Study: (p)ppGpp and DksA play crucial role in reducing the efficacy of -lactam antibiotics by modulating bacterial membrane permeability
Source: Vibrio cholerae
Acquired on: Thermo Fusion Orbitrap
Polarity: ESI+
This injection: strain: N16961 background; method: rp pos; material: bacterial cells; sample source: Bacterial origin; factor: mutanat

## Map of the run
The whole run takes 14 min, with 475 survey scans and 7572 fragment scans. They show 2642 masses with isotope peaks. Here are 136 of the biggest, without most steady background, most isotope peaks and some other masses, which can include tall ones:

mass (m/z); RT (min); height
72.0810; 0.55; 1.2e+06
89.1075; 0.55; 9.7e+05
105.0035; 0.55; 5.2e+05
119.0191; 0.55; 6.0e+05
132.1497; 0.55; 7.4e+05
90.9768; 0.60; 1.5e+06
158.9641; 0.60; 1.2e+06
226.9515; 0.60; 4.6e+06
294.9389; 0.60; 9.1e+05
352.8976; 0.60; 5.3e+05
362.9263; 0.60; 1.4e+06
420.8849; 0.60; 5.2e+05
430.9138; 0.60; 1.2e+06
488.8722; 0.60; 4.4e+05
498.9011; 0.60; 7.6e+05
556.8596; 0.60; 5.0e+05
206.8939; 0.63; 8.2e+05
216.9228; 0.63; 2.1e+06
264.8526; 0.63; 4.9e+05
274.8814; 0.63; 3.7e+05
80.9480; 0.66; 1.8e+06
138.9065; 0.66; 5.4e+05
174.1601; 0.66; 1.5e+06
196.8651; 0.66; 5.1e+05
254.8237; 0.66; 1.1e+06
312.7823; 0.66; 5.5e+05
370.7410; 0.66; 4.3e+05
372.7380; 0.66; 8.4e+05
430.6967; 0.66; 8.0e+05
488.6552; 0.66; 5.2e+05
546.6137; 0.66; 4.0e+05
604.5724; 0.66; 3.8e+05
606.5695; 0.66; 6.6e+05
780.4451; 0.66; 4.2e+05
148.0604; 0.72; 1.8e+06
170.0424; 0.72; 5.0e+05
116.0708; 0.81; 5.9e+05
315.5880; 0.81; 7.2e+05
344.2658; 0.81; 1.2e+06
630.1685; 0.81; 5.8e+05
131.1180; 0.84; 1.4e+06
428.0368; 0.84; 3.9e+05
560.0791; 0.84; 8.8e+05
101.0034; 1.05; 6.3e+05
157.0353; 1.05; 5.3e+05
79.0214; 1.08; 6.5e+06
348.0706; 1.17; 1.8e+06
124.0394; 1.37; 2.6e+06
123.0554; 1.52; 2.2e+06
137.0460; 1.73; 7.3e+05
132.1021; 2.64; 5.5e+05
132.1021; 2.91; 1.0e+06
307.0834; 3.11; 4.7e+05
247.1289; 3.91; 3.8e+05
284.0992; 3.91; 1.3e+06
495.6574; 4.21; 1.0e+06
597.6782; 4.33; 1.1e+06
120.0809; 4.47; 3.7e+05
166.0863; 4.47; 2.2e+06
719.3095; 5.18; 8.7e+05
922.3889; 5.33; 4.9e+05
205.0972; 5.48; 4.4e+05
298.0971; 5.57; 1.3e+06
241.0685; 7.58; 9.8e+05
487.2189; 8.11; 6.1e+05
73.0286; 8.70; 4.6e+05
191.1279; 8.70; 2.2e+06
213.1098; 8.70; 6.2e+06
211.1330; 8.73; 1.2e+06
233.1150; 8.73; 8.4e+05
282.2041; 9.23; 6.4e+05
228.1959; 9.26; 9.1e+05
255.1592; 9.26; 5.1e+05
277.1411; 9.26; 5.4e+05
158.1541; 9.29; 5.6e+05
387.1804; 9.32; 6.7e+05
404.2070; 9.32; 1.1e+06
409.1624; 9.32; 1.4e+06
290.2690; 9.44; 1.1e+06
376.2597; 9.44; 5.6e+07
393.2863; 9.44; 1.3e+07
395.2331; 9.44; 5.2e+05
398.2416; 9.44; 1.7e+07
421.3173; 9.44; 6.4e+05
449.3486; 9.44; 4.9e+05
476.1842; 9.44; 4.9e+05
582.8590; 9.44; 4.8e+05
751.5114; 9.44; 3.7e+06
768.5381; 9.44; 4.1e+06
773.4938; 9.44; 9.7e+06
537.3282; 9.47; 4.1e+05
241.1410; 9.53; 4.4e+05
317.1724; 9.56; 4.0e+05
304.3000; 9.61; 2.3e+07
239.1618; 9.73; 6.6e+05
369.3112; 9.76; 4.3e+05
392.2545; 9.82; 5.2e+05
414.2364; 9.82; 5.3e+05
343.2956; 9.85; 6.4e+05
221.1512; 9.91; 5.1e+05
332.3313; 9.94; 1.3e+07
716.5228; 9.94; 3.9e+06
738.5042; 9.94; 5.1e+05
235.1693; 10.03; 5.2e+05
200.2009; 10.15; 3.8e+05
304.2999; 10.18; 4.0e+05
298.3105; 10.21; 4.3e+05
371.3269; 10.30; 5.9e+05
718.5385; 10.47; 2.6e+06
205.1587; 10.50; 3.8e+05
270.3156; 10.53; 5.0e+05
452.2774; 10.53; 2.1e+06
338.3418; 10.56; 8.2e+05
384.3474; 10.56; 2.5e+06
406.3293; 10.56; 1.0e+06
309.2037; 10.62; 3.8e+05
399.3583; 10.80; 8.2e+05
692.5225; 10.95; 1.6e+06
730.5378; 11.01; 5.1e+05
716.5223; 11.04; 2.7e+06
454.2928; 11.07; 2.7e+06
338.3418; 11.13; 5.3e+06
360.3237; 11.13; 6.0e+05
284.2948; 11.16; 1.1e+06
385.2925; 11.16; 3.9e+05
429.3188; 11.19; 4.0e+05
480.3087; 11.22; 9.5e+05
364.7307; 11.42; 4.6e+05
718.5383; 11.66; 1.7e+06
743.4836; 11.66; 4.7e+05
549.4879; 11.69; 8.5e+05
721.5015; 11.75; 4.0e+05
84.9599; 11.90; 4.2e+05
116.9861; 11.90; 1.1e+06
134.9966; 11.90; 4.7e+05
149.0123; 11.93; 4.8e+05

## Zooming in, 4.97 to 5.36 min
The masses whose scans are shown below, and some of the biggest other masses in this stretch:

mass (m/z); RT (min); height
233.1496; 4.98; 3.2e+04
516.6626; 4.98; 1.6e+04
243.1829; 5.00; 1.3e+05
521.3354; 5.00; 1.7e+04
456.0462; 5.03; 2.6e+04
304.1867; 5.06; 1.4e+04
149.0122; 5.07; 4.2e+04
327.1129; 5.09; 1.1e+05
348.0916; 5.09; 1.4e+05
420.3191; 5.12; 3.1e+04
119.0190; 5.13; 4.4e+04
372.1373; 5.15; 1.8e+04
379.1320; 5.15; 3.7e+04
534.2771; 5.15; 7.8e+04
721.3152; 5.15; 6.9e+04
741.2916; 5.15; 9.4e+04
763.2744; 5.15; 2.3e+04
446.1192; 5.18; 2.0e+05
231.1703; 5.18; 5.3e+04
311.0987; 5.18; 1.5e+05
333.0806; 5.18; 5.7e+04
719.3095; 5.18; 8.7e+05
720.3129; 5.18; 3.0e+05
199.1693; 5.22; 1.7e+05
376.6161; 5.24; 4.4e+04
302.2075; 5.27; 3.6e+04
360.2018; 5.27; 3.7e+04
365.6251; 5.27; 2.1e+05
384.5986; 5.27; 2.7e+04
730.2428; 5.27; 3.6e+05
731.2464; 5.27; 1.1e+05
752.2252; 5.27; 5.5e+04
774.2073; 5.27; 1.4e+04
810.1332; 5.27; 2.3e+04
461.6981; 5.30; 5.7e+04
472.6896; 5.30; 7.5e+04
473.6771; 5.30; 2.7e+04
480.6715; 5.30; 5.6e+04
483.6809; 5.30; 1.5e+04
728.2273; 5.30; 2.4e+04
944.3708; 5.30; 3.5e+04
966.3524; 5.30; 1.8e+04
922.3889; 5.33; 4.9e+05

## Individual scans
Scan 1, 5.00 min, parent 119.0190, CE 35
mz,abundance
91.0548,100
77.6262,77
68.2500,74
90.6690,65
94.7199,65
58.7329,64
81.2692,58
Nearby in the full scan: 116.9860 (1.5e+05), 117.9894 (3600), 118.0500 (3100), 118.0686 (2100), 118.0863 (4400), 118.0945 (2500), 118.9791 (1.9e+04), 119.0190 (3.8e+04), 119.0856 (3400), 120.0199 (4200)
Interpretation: Probably not a sample metabolite as such: magnesium adduct ion, MgC2H7O4+. A better scan would help confirm this.

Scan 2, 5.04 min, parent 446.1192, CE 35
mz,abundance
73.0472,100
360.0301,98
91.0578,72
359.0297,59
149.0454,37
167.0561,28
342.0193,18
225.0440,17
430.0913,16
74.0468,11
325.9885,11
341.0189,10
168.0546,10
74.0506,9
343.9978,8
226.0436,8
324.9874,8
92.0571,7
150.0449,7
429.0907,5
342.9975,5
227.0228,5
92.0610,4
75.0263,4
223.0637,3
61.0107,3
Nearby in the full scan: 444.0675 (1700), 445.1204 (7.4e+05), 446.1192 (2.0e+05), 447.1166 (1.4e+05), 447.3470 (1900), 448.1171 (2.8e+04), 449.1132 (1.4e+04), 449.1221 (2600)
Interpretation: Reads as siloxane background ion.

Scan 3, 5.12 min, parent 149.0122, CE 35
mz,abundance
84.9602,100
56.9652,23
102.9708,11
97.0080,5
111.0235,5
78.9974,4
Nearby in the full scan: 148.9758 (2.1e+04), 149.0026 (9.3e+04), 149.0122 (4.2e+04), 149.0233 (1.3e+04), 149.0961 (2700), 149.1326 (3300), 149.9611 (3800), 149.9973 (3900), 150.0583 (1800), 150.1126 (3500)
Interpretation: Probably not a sample metabolite as such: calcium adduct ion, CaC3H9O4+. The spectrum may be mixed.

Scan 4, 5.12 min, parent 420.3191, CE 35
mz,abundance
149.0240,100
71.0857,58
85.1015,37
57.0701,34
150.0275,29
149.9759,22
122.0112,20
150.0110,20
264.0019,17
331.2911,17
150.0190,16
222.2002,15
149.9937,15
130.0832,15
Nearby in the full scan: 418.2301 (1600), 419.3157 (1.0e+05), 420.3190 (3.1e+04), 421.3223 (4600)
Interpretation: Tentatively Diisononyl phthalate, CC(C)CCCCCCOC(=O)c1ccccc1C(=O)OCCCCCCC(C)C or a related isomer (C26H42O4, [M+H]+). Class: Benzene and substituted derivatives. What was isolated is the M+1 isotope of that ion.

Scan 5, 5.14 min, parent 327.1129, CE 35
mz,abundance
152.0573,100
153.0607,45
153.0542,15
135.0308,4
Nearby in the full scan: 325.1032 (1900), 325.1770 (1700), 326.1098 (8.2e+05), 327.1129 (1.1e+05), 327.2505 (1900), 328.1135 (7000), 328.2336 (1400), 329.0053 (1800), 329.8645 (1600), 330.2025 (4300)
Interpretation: Ion formula probably C12H16N5O6+. What was isolated is the M+1 isotope of that ion.

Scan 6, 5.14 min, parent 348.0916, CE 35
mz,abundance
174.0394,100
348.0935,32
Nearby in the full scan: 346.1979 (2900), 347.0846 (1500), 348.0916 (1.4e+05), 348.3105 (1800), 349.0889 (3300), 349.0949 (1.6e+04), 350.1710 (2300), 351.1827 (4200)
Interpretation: Ion formula probably C12H15N5NaO6+. This ion alone may not settle the call.
Fragment ions:
174.0394: C5H5N5NaO+
348.0935: C12H15N5NaO6+ (precursor)

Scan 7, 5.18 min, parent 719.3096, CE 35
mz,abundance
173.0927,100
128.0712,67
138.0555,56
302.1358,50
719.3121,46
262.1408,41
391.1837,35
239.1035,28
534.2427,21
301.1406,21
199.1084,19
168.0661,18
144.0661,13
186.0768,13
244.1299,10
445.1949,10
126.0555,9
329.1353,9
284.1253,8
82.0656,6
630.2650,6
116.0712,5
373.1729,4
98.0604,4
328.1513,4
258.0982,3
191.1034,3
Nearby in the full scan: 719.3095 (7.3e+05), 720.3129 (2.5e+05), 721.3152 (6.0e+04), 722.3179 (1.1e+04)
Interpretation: Likely formula C29H46N6O15 ([M+H]+, ion C29H47N6O15+). Class: Carboxylic acids and derivatives.
Possible structures (probability):
0.06 CC(=O)NC1C(O)OC(CO)C(O)C1OC(C)C(=O)NC(C)C(=O)NC(CCC(=O)NC(CCCC(N)C(=O)O)C(=O)NC(C)C(=O)O)C(=O)O as [M+H-H2O]+
0.06 CC(=O)NC1C2OCC(O2)C(O)C1OC(C)C(=O)NC(C)C(=O)NC(CCC(=O)NC(CCCC(N)C(=O)O)C(=O)NC(C)C(=O)O)C(=O)O as [M+H]+ (in silico)
0.03 CC(=O)NC1C2OCC(O2)C(O)C1OC(C)C(=O)NC(C)C(=O)NC(CCC(=O)O)C(=O)NC(CCCC(N)C(=O)O)C(=O)NC(C)C(=O)O as [M+H]+
0.85 other
Fragment ions:
82.0656: C5H8N+
116.0712: C5H10NO2+
126.0555: C6H8NO2+
128.0712: C6H10NO2+
138.0555: C7H8NO2+
144.0661: C6H10NO3+
168.0661: C8H10NO3+
173.0927: C7H13N2O3+
186.0768: C8H12NO4+
199.1084: C9H15N2O3+
239.1035: C11H15N2O4+
244.1299: C10H18N3O4+
262.1408: C10H20N3O5+
284.1253: C12H18N3O5+
301.1406: C13H21N2O6+
302.1358: C12H20N3O6+
329.1353: C14H21N2O7+
630.2650: C26H40N5O13+
719.3121: C29H47N6O15+ (precursor)

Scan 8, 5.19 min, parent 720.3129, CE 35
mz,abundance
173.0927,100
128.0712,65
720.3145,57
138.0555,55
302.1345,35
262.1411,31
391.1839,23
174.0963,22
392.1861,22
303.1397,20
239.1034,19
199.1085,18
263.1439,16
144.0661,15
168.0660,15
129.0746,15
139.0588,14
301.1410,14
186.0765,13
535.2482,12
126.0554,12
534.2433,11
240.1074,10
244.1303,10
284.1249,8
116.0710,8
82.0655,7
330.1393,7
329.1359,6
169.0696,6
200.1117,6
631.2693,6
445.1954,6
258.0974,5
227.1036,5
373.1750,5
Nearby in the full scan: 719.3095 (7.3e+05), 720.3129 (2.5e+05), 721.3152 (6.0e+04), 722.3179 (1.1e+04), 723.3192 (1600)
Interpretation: Likely formula C29H46N6O15 ([M+H]+, ion C29H47N6O15+). Class: Carboxylic acids and derivatives. What was isolated is the M+1 isotope of that ion.

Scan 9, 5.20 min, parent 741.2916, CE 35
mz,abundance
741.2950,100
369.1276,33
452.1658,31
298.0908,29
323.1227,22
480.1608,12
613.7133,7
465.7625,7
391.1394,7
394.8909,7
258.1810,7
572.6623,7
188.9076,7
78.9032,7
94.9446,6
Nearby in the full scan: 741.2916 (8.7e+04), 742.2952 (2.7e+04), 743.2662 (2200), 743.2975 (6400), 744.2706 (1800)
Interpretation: Comes out with scan 7, and together they fit one molecule, C29H46N6O15, as [M+H]+ there and [M+Na]+ here. That would make the ion C29H46N6NaO15+.
Fragment ions:
298.0908: C11H17NNaO7+
323.1227: C13H20N2NaO6+
741.2950: C29H46N6NaO15+ (precursor)

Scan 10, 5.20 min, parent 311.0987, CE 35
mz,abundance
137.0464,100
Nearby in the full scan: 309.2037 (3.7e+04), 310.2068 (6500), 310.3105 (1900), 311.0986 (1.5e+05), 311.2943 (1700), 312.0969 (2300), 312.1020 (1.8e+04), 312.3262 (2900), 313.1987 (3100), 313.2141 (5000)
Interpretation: Likely formula C12H14N4O6 ([M+H]+, ion C12H15N4O6+). Class: Purine nucleosides.
Possible structures for C12H14N4O6 [M+H]+ (probability):
0.28 CC(=O)OCC1OC(n2cnc3c(=O)[nH]cnc32)C(O)C1O
0.72 other
Fragment ions:
137.0464: C5H5N4O+

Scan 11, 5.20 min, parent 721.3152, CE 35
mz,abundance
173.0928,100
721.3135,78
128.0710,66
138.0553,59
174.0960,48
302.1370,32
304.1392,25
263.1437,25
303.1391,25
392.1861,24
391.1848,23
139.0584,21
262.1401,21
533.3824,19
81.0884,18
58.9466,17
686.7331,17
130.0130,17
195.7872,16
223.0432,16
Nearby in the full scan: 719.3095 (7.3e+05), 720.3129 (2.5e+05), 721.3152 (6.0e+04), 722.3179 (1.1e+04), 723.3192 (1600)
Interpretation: Fragments with one fitting formula: 173.0928 C7H13N2O3+, 138.0553 C7H8NO2+, 128.0710 C6H10NO2+. Ranked ion formulas (unconfirmed): C40H50FN2O5S2+ 0.08.

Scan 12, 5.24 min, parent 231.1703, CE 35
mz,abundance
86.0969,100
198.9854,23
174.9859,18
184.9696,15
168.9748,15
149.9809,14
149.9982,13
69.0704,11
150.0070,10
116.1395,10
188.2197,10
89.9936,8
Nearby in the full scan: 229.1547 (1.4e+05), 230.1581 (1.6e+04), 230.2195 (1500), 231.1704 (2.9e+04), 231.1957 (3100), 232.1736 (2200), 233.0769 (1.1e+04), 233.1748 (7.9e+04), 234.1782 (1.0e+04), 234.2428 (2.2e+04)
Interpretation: Ion formula probably C11H23N2O3+. Class: Carboxylic acids and derivatives.
Possible structures for C11H22N2O3 [M+H]+ (probability):
0.10 Leucylvaline, CC(C)CC(N)C(=O)NC(C(=O)O)C(C)C
0.90 other
Fragment ions:
69.0704: C5H9+
86.0969: C5H12N+

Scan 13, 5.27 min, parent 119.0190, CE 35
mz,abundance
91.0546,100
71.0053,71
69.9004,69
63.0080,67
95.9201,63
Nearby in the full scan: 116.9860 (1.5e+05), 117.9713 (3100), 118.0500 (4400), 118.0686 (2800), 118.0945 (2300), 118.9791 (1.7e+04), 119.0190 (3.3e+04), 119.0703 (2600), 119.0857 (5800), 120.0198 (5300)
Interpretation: Probably not a sample metabolite as such: magnesium adduct ion, MgC2H7O4+. A better scan would help confirm this.

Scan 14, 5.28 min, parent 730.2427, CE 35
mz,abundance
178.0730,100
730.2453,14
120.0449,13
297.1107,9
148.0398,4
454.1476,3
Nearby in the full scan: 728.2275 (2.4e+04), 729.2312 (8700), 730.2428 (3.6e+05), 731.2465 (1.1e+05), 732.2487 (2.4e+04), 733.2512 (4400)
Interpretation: Likely formula C30H35N9O13 ([M+H]+, ion C30H36N9O13+). Class: Carboxylic acids and derivatives.
Fragment ions:
120.0449: C7H6NO+
148.0398: C8H6NO2+
178.0730: C7H8N5O+
297.1107: C14H13N6O2+
730.2453: C30H36N9O13+ (precursor)

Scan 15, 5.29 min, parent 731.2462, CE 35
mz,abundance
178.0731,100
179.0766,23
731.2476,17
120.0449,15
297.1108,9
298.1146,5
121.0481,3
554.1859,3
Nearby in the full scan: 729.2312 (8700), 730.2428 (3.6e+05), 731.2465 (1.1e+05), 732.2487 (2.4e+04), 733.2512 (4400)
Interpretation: Ion formula probably C30H36N9O13+. Class: Carboxylic acids and derivatives. What was isolated is the M+1 isotope of that ion.

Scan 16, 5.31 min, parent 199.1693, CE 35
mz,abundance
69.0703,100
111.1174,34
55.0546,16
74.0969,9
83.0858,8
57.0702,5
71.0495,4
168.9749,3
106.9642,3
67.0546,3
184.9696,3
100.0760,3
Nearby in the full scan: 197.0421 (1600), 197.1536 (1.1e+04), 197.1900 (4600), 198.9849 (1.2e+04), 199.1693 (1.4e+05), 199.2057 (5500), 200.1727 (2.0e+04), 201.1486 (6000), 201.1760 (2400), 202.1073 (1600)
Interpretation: Likely formula C12H22O2 ([M+H]+, ion C12H23O2+).
Fragment ions:
55.0546: C4H7+
57.0702: C4H9+
69.0703: C5H9+
83.0858: C6H11+
111.1174: C8H15+

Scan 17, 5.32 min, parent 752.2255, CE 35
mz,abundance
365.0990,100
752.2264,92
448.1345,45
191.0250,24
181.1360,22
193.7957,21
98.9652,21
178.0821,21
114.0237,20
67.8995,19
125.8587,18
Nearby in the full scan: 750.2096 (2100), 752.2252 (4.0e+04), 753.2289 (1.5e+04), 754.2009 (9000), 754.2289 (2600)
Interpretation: Comes out with scan 14, and together they fit one molecule, C30H35N9O13, as [M+H]+ there and [M+Na]+ here. The ion is then C30H35N9NaO13+.

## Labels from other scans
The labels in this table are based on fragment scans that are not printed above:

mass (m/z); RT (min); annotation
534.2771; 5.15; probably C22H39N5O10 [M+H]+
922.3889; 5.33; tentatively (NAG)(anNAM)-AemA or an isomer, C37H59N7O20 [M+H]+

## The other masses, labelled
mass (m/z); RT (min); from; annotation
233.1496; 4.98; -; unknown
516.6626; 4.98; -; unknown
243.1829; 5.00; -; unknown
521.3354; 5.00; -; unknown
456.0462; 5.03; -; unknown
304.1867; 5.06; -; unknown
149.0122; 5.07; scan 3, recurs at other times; probably a calcium adduct ion (perhaps background, or a peak's tail)
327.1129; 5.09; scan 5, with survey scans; probably an isotope peak of 326.1097
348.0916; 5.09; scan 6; tentatively C12H15N5NaO6+
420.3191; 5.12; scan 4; perhaps an isotope peak of C26H43O4+
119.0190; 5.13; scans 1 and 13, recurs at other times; probably a magnesium adduct ion (perhaps background, or a peak's tail)
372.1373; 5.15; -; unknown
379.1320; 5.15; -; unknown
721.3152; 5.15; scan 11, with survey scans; probably an isotope peak of 719.3095
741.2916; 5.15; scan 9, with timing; probably [M+Na]+ of the molecule that gives 719.3095 (C29H46N6O15)
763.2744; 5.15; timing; probably [M+2Na-H]+ of the molecule that gives 719.3095 (C29H46N6O15)
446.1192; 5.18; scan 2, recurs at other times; probably a siloxane background ion (perhaps background, or a peak's tail)
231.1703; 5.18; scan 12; tentatively C11H23N2O3+
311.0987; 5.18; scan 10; probably C12H14N4O6 [M+H]+
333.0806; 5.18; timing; probably [M+Na]+ of the molecule that gives 311.0987 (C12H14N4O6)
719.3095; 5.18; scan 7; probably C29H46N6O15 [M+H]+
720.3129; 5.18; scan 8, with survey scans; probably an isotope peak of 719.3095
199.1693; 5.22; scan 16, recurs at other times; probably C12H22O2 [M+H]+ (perhaps background, or a peak's tail)
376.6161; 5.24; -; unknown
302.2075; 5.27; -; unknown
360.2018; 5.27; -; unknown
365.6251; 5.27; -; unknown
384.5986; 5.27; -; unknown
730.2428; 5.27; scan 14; probably C30H35N9O13 [M+H]+
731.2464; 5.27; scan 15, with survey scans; probably an isotope peak of 730.2428
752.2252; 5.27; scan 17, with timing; probably [M+Na]+ of the molecule that gives 730.2428 (C30H35N9O13)
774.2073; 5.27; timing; probably [M+2Na-H]+ of the molecule that gives 730.2428 (C30H35N9O13)
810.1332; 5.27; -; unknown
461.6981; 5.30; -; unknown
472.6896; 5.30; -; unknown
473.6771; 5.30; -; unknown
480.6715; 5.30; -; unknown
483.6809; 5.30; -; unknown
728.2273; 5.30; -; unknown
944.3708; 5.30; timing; probably [M+Na]+ of the molecule that gives 922.3889 (tentatively (NAG)(anNAM)-AemA or an isomer)
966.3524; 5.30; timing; probably [M+2Na-H]+ of the molecule that gives 922.3889 (tentatively (NAG)(anNAM)-AemA or an isomer)

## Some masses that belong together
- At 5.18 min, 3 masses probably come from one molecule, C29H46N6O15: 719.3095 [M+H]+, 741.2916 [M+Na]+ and 763.2744 [M+2Na-H]+.
- At 5.18 min, 2 masses probably come from one molecule, C12H14N4O6: 311.0987 [M+H]+ and 333.0806 [M+Na]+.
- At 5.27 min, 3 masses probably come from one molecule, C30H35N9O13: 730.2428 [M+H]+, 752.2252 [M+Na]+ and 774.2073 [M+2Na-H]+.
- At 5.33 min, 3 masses probably come from one molecule, tentatively (NAG)(anNAM)-AemA or an isomer (C37H59N7O20): 922.3889 [M+H]+, 944.3708 [M+Na]+ and 966.3524 [M+2Na-H]+.